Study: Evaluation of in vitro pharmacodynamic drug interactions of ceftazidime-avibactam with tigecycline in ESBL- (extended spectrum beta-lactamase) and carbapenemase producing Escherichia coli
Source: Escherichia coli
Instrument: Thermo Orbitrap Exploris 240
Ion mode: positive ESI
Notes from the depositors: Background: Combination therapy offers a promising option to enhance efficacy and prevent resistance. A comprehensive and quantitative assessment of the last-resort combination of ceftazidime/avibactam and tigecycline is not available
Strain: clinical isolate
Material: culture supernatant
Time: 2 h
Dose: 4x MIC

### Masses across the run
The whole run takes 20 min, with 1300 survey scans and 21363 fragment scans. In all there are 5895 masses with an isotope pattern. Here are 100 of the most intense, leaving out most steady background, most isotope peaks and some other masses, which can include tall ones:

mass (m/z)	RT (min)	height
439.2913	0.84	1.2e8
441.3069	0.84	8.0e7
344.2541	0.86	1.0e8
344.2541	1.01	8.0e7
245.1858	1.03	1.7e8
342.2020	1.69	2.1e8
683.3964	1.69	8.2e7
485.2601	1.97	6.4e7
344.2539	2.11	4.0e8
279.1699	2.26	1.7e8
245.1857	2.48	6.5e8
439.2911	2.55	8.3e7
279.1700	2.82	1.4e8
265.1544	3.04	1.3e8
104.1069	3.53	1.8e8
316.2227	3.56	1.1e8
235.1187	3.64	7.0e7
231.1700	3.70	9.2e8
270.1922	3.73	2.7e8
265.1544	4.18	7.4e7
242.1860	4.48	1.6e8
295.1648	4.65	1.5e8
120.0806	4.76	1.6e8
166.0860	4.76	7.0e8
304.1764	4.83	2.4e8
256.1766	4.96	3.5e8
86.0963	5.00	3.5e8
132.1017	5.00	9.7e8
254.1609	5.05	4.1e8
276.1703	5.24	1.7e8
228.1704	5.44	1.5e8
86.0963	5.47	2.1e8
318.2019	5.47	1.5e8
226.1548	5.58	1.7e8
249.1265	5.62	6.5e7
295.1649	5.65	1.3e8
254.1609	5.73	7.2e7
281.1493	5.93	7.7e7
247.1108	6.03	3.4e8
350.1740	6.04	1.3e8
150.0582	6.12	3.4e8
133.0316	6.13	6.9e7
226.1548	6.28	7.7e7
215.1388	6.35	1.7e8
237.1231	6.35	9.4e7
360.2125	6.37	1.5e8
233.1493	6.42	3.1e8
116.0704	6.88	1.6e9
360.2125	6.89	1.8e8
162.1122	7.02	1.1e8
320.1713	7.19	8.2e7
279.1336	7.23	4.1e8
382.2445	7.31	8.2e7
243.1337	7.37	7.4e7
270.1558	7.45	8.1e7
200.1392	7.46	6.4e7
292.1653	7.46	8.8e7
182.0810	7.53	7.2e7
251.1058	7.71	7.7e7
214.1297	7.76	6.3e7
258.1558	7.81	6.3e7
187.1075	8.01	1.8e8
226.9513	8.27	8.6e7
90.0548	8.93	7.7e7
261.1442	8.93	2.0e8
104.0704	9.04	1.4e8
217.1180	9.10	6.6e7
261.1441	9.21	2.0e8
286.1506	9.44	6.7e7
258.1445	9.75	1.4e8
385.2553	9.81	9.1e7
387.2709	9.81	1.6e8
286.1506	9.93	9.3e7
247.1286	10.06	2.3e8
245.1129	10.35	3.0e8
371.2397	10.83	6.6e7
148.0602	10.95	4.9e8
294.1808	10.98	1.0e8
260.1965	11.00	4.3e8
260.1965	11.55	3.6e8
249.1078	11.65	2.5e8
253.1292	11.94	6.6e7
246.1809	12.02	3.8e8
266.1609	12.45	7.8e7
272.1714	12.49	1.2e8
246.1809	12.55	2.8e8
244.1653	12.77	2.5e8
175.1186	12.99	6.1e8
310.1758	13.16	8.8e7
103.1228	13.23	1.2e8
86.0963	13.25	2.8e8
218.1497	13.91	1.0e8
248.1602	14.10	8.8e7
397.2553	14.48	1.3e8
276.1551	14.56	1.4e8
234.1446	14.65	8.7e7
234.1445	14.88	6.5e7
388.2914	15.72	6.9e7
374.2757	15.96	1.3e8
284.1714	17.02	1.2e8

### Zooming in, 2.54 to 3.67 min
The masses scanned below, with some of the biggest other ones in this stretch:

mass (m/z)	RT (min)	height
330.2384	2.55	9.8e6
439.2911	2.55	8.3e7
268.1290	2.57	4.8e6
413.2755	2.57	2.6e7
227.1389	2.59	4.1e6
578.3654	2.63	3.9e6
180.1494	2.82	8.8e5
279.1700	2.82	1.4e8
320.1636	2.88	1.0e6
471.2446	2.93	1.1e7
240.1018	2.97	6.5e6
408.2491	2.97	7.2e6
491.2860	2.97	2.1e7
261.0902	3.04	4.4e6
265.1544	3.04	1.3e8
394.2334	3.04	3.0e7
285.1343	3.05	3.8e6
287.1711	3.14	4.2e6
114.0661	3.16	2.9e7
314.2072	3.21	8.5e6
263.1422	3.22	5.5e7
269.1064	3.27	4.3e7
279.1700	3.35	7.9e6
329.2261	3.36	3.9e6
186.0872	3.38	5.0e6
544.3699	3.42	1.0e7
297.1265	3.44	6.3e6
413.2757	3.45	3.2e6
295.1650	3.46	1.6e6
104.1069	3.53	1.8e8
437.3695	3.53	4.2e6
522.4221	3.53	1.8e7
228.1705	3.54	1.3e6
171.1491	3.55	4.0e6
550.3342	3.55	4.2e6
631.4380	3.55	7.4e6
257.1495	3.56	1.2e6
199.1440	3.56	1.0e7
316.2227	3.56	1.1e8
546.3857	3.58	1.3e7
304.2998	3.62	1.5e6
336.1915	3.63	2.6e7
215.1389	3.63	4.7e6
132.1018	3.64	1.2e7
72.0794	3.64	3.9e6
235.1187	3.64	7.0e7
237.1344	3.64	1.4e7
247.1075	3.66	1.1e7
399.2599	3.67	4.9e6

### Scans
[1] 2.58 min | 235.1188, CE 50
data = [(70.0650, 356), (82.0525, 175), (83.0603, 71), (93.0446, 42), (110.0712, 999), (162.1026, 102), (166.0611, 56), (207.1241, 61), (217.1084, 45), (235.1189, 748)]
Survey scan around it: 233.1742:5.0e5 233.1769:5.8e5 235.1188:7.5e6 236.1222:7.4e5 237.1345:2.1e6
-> C11H14N4O2, seen as [M+H]+. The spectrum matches Cyclo(his-pro), O=C1NC(Cc2cnc[nH]2)C(=O)N2CCCC12 (MSI level 2).
Peak assignments:
70.0650: C4H8N+
83.0603: C4H7N2+
93.0446: C5H5N2+
110.0712: C5H8N3+
162.1026: C9H12N3+ (loss of C2H3NO2)
166.0611: C7H8N3O2+ (loss of C4H7N)
207.1241: C10H15N4O+ (loss of CO)
217.1084: C11H13N4O+ (loss of H2O)
235.1189: C11H15N4O2+ precursor

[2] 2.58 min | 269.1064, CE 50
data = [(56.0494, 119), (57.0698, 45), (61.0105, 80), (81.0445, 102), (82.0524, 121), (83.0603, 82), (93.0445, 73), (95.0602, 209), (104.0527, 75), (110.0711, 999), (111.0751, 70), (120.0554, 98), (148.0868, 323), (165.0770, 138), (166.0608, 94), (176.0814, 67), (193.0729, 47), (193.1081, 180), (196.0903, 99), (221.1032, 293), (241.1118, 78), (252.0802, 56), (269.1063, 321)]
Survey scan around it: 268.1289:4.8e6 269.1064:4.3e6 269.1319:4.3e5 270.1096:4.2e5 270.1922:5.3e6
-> C11H17N4O2S+; most likely C11H16N4O2S as [M+H]+. No structure assigned. Likely class: Carboxylic acids and derivatives.
Peak assignments:
56.0494: C3H6N+
57.0698: C4H9+
61.0105: C2H5S+
81.0445: C4H5N2+
83.0603: C4H7N2+
93.0445: C5H5N2+
95.0602: C5H7N2+
104.0527: C4H10NS+
110.0711: C5H8N3+
120.0554: C6H6N3+
148.0868: C8H10N3+
165.0770: C7H9N4O+
166.0608: C7H8N3O2+
176.0814: C9H10N3O+ (loss of C2H7NOS)
193.1081: C9H13N4O+ (loss of C2H4OS)
196.0903: C9H14N3S+ (loss of C2H3NO2)
221.1032: C10H13N4O2+ (loss of CH4S)
241.1118: C10H17N4OS+ (loss of CO)
252.0802: C11H14N3O2S+ (loss of NH3)
269.1063: C11H17N4O2S+ precursor
Ranked candidates for C11H16N4O2S [M+H]+:
CSCCC1NC(=O)C(Cc2cnc[nH]2)NC1=O (in silico): 17%
other: 83%

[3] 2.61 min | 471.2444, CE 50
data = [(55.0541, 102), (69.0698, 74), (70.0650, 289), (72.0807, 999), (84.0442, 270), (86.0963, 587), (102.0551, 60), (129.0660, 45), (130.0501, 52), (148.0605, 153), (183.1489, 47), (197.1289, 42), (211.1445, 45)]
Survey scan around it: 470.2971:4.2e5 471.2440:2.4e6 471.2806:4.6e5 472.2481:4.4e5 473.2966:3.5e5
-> Composition C21H35N4O8+; not identified further.
Peak assignments:
55.0541: C4H7+
69.0698: C5H9+
70.0650: C4H8N+
72.0807: C4H10N+
84.0442: C4H6NO+
86.0963: C5H12N+
102.0551: C4H8NO2+
129.0660: C5H9N2O2+
130.0501: C5H8NO3+
148.0605: C5H10NO4+
183.1489: C10H19N2O+
197.1289: C10H17N2O2+
211.1445: C11H19N2O2+

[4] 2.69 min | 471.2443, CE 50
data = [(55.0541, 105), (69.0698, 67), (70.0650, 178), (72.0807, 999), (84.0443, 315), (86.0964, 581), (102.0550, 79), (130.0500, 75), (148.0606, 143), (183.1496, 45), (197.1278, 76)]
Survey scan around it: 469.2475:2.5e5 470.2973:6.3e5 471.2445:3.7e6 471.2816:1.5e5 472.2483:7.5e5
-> Composition C21H35N4O8+; not identified further.
Peak assignments:
55.0541: C4H7+
69.0698: C5H9+
70.0650: C4H8N+
72.0807: C4H10N+
84.0443: C4H6NO+
86.0964: C5H12N+
102.0550: C4H8NO2+
130.0500: C5H8NO3+
148.0606: C5H10NO4+
183.1496: C10H19N2O+
197.1278: C10H17N2O2+

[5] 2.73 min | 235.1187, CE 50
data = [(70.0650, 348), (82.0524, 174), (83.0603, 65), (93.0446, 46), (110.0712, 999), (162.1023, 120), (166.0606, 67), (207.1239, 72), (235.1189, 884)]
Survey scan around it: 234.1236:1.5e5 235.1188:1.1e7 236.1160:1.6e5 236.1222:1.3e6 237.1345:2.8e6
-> [M+H]+ of Cyclo(his-pro) (C11H14N4O2); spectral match. O=C1NC(Cc2cnc[nH]2)C(=O)N2CCCC12.
Peak assignments:
70.0650: C4H8N+
83.0603: C4H7N2+
93.0446: C5H5N2+
110.0712: C5H8N3+
162.1023: C9H12N3+ (loss of C2H3NO2)
166.0606: C7H8N3O2+ (loss of C4H7N)
207.1239: C10H15N4O+ (loss of CO)
235.1189: C11H15N4O2+ precursor

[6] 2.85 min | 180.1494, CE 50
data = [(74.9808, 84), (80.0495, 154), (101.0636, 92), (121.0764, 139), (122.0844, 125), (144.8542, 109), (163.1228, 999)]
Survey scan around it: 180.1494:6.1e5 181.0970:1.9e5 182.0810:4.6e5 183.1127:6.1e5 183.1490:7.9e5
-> C10H18N3+; most likely C10H17N3 as [M+H]+. No structure assigned.
Peak assignments:
80.0495: C5H6N+
121.0764: C7H9N2+ (loss of C3H9N)
122.0844: C7H10N2+•
163.1228: C10H15N2+ (loss of NH3)

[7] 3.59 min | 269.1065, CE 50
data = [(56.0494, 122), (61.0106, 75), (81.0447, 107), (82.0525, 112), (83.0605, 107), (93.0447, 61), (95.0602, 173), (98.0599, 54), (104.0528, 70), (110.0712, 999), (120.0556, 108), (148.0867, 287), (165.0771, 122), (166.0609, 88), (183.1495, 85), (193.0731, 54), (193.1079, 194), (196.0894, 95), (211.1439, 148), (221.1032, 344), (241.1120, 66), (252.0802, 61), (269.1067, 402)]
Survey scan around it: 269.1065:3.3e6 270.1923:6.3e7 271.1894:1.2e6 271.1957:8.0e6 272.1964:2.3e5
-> C11H17N4O2S+; most likely C11H16N4O2S as [M+H]+. No structure assigned. Likely class: Carboxylic acids and derivatives.
Peak assignments:
56.0494: C3H6N+
61.0106: C2H5S+
81.0447: C4H5N2+
83.0605: C4H7N2+
93.0447: C5H5N2+
95.0602: C5H7N2+
98.0599: C5H8NO+
104.0528: C4H10NS+
110.0712: C5H8N3+
120.0556: C6H6N3+
148.0867: C8H10N3+
165.0771: C7H9N4O+
166.0609: C7H8N3O2+
193.1079: C9H13N4O+ (loss of C2H4OS)
196.0894: C9H14N3S+ (loss of C2H3NO2)
221.1032: C10H13N4O2+ (loss of CH4S)
241.1120: C10H17N4OS+ (loss of CO)
252.0802: C11H14N3O2S+ (loss of NH3)
269.1067: C11H17N4O2S+ precursor
Ranked candidates for C11H16N4O2S [M+H]+:
CSCCC1NC(=O)C(Cc2cnc[nH]2)NC1=O (in silico): 17%
other: 83%

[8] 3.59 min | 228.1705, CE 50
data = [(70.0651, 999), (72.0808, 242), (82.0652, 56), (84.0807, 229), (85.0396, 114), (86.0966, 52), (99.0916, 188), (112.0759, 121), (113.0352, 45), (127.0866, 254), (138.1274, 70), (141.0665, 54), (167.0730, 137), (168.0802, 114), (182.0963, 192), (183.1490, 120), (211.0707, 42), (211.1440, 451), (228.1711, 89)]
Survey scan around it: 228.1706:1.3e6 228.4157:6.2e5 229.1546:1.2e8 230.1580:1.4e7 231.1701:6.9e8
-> Composition C11H22N3O2+; not identified further.
Peak assignments:
70.0651: C4H8N+
72.0808: C4H10N+
82.0652: C5H8N+
84.0807: C5H10N+
85.0396: C3H5N2O+
86.0966: C5H12N+
99.0916: C5H11N2+
112.0759: C6H10NO+
113.0352: C4H5N2O2+
127.0866: C6H11N2O+
138.1274: C9H16N+ (loss of C2H6N2O2)
141.0665: C6H9N2O2+ (loss of C5H13N)
183.1490: C10H19N2O+ (loss of CH3NO)
211.1440: C11H19N2O2+ (loss of NH3)
228.1711: C11H22N3O2+ precursor
Ranked candidates for C11H21N3O2 [M+H]+:
CC(C)CC1NC(=O)C(CCCN)NC1=O (in silico): 7%
3-(4-aminobutyl)-6-propan-2-ylpiperazine-2,5-dione, CC(C)C1NC(=O)C(CCCCN)NC1=O (in silico): 4%
other: 89%

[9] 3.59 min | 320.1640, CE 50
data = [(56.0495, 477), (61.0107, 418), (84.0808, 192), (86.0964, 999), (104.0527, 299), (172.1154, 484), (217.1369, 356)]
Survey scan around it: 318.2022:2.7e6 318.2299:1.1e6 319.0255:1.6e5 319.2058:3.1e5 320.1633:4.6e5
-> C13H26N3O4S+; most likely C13H25N3O4S as [M+H]+. No structure assigned.
Peak assignments:
56.0495: C3H6N+
61.0107: C2H5S+
84.0808: C5H10N+
86.0964: C5H12N+
104.0527: C4H10NS+
172.1154: C9H18NS+
217.1369: C10H21N2OS+
Ranked candidates for C13H25N3O4S [M+H]+:
Met-Ile-Gly, CCC(C)C(NC(=O)C(N)CCSC)C(=O)NCC(=O)O: 35%
Met-Leu-Gly, CSCCC(N)C(=O)NC(CC(C)C)C(=O)NCC(=O)O: 8%
other: 57%

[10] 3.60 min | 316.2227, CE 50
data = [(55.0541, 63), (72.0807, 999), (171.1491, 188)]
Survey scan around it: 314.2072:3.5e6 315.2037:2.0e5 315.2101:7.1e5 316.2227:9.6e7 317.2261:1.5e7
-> Likely CC(C)C(N)C(=O)NC(C(=O)NC(C(=O)O)C(C)C)C(C)C or a close isomer (C15H29N3O4, [M+H]+).
Peak assignments:
55.0541: C4H7+
72.0807: C4H10N+
171.1491: C9H19N2O+

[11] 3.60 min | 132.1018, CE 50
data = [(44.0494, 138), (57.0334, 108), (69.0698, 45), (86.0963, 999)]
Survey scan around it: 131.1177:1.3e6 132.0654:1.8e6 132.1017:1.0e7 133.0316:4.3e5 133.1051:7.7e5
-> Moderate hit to Leucine, CC(C)CC(N)C(=O)O; C6H13NO2 as [M+H]+. The formula is firmer than the structure. Alternative with the same formula: Norleucine (CCCCC(N)C(=O)O).
Peak assignments:
44.0494: C2H6N+ (loss of C4H8O2)
69.0698: C5H9+ (loss of CH5NO2)
86.0963: C5H12N+ (loss of CH2O2)

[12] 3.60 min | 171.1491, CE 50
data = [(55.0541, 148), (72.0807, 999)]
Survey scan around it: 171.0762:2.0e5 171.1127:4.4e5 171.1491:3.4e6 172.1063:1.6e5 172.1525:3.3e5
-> Comes out with scan 10, which has this ion among its fragments, so it may be a piece broken off in the ion source. Going by this scan only: Composition C9H19N2O+; not identified further.
Peak assignments:
55.0541: C4H7+
72.0807: C4H10N+ (loss of C5H9NO)
Ranked candidates for C9H18N2O [M+H]+:
CC(C)C(N)C(=O)N1CCCC1: 10%
other: 90%

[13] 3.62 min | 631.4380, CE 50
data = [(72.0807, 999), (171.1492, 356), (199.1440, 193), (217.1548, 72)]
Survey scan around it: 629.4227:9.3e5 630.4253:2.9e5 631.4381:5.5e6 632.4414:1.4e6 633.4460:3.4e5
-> Appears at about the same time as scan 10, and together they fit one molecule, C15H29N3O4, as [M+H]+ there and [2M+H]+ here. The ion is then C30H59N6O8+.
Peak assignments:
72.0807: C4H10N+
171.1492: C9H19N2O+
199.1440: C10H19N2O2+
217.1548: C10H21N2O3+

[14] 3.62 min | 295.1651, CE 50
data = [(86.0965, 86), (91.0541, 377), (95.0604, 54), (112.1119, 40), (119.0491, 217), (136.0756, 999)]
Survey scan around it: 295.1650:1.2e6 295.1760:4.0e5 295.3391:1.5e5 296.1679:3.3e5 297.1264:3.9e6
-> [M+H]+ of C15H22N2O4. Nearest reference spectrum H-Tyr-Ile-OH, CCC(C)C(NC(=O)C(N)Cc1ccc(O)cc1)C(=O)O; the fit is partial, so an isomer is as likely. The isomer H-Tyr-Leu-OH (CC(C)CC(NC(=O)C(N)Cc1ccc(O)cc1)C(=O)O) fits about as well.
Peak assignments:
86.0965: C5H12N+
91.0541: C7H7+
119.0491: C8H7O+
136.0756: C8H10NO+

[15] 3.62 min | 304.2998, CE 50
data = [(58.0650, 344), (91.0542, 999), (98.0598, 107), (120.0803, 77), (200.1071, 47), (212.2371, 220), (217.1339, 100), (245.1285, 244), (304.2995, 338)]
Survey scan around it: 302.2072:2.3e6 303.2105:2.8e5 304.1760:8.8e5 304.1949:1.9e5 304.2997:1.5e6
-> [M]+ of C21H38N: Benzododecinium, CCCCCCCCCCCC[N+](C)(C)Cc1ccccc1, or an isomer much like it.
Peak assignments:
58.0650: C3H8N+
91.0542: C7H7+
120.0803: C8H10N+
212.2371: C14H30N+ (loss of C7H8)
304.2995: C21H38N+ precursor

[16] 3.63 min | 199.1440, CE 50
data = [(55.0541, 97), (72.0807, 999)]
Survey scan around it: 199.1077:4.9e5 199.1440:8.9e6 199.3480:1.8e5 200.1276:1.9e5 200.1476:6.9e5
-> Composition C10H19N2O2+; not identified further.
Peak assignments:
55.0541: C4H7+
72.0807: C4H10N+
Ranked candidates:
Valylvaline, CC(C)C(N)C(=O)NC(C(=O)O)C(C)C as [M+H-H2O]+: 22%
3,6-Diisopropylpiperazine-2,5-dione, CC(C)C1NC(=O)C(C(C)C)NC1=O as [M+H]+: 13%
3-ethyl-3-methyl-6-propan-2-ylpiperazine-2,5-dione, CCC1(C)NC(=O)C(C(C)C)NC1=O as [M+H]+: 4%
other: 61%

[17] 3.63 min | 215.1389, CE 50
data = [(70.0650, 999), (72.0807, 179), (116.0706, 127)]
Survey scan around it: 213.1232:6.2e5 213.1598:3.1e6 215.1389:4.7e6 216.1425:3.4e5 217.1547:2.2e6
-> Neutral formula C10H18N2O3 ([M+H]+); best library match H-Pro-Val-OH, SMILES CC(C)C(NC(=O)C1CCCN1)C(=O)O.
Peak assignments:
70.0650: C4H8N+ pyrrolinium (proline/pyrrolidine immonium)
72.0807: C4H10N+ valine immonium
116.0706: C5H10NO2+ (loss of C5H9NO)

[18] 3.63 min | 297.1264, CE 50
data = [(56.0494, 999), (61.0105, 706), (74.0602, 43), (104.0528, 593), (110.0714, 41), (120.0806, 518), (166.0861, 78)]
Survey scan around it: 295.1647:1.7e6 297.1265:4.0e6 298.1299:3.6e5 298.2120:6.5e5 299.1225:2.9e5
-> Formula C14H20N2O3S, ion [M+H]+. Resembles H-Met-Phe-OH (CSCCC(N)C(=O)NC(Cc1ccccc1)C(=O)O) but not peak for peak; possibly an isomer.
Peak assignments:
56.0494: C3H6N+
61.0105: C2H5S+
74.0602: C3H8NO+
104.0528: C4H10NS+
120.0806: C8H10N+
166.0861: C9H12NO2+

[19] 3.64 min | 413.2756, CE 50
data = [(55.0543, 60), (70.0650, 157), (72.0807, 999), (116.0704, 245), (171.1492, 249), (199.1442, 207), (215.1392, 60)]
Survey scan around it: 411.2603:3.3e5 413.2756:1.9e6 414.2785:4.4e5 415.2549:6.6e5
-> C20H37N4O5+; most likely C20H36N4O5 as [M+H]+. No structure assigned.
Peak assignments:
55.0543: C4H7+
70.0650: C4H8N+
72.0807: C4H10N+
116.0704: C5H10NO2+
171.1492: C9H19N2O+
199.1442: C10H19N2O2+
215.1392: C10H19N2O3+
Ranked candidates for C20H36N4O5 [M+H]+:
CC(C)C(N)C(=O)NC(C(=O)NC(C(=O)N1CCCC1C(=O)O)C(C)C)C(C)C (in silico): 21%
other: 79%

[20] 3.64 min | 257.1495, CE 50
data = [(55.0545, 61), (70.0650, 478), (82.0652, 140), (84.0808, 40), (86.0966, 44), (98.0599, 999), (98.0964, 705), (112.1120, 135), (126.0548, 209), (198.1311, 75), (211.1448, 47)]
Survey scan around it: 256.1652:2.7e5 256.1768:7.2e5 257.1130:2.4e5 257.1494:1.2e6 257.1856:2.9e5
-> Composition C12H21N2O4+; not identified further.
Peak assignments:
55.0545: C4H7+
70.0650: C4H8N+
82.0652: C5H8N+
84.0808: C5H10N+
86.0966: C5H12N+
98.0599: C5H8NO+
98.0964: C6H12N+
112.1120: C7H14N+
126.0548: C6H8NO2+
211.1448: C11H19N2O2+ (loss of CH2O2)
Ranked candidates for C12H20N2O4 [M+H]+:
CCC(C)C(NC(=O)C1CCCN1C=O)C(=O)O (in silico): 6%
CC(C)CC(NC(=O)C1CCCN1C=O)C(=O)O (in silico): 4%
other: 90%

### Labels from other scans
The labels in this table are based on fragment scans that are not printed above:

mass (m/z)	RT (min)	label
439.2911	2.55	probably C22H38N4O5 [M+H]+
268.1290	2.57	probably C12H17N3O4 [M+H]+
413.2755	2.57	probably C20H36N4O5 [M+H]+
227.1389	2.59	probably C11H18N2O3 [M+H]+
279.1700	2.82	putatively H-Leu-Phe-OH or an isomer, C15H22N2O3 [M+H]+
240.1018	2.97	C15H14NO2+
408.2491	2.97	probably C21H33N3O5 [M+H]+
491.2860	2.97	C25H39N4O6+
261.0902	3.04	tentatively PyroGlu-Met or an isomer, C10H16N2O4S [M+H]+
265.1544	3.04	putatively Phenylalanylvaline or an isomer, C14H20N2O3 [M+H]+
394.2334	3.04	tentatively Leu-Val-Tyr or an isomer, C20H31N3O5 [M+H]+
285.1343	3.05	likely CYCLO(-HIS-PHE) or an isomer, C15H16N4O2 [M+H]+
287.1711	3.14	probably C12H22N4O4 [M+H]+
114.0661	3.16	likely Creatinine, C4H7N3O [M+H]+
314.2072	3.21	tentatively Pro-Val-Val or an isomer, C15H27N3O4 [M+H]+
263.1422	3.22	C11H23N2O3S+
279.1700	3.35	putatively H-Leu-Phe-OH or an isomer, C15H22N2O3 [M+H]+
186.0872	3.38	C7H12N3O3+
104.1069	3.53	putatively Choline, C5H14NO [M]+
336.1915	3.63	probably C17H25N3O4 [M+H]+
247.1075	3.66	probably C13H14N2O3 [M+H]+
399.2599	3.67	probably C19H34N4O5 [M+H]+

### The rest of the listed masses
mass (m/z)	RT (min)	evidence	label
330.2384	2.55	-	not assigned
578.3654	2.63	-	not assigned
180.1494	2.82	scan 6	probably C10H17N3 [M+H]+
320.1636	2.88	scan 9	probably C13H25N3O4S [M+H]+
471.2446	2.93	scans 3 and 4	C21H35N4O8+
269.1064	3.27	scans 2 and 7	probably C11H16N4O2S [M+H]+
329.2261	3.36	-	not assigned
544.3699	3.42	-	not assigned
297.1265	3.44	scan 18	tentatively H-Met-Phe-OH or an isomer, C14H20N2O3S [M+H]+
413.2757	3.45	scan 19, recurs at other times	probably C20H36N4O5 [M+H]+ (perhaps background, or a peak's tail)
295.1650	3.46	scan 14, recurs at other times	tentatively H-Tyr-Ile-OH or an isomer, C15H22N2O4 [M+H]+ (perhaps background, or a peak's tail)
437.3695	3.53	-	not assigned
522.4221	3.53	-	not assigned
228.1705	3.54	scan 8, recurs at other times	C11H22N3O2+ (perhaps background, or a peak's tail)
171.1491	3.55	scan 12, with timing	C9H19N2O+, probably an in-source fragment of the molecule that gives 316.2227 (likely CC(C)C(N)C(=O)NC(C(=O)NC(C(=O)O)C(C)C)C(C)C or an isomer)
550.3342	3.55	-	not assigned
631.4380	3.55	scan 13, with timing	probably [2M+H]+ of the molecule that gives 316.2227 (likely CC(C)C(N)C(=O)NC(C(=O)NC(C(=O)O)C(C)C)C(C)C or an isomer)
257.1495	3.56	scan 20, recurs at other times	C12H21N2O4+ (perhaps background, or a peak's tail)
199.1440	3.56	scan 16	C10H19N2O2+
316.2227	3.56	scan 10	likely CC(C)C(N)C(=O)NC(C(=O)NC(C(=O)O)C(C)C)C(C)C or an isomer, C15H29N3O4 [M+H]+
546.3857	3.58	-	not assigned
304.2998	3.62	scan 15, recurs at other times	Benzododecinium or an isomer, C21H38N [M]+, usually a lab contaminant (perhaps background, or a peak's tail)
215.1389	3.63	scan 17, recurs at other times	putatively H-Pro-Val-OH, C10H18N2O3 [M+H]+ (perhaps background, or a peak's tail)
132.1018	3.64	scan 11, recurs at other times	tentatively Leucine or an isomer, C6H13NO2 [M+H]+ (perhaps background, or a peak's tail)
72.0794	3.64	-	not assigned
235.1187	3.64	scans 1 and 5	putatively Cyclo(his-pro), C11H14N4O2 [M+H]+
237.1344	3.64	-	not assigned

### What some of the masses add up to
- At 3.56 min, 3 masses probably come from one molecule, likely CC(C)C(N)C(=O)NC(C(=O)NC(C(=O)O)C(C)C)C(C)C or an isomer (C15H29N3O4): 316.2227 [M+H]+, 631.4380 [2M+H]+ and 171.1491 fragment.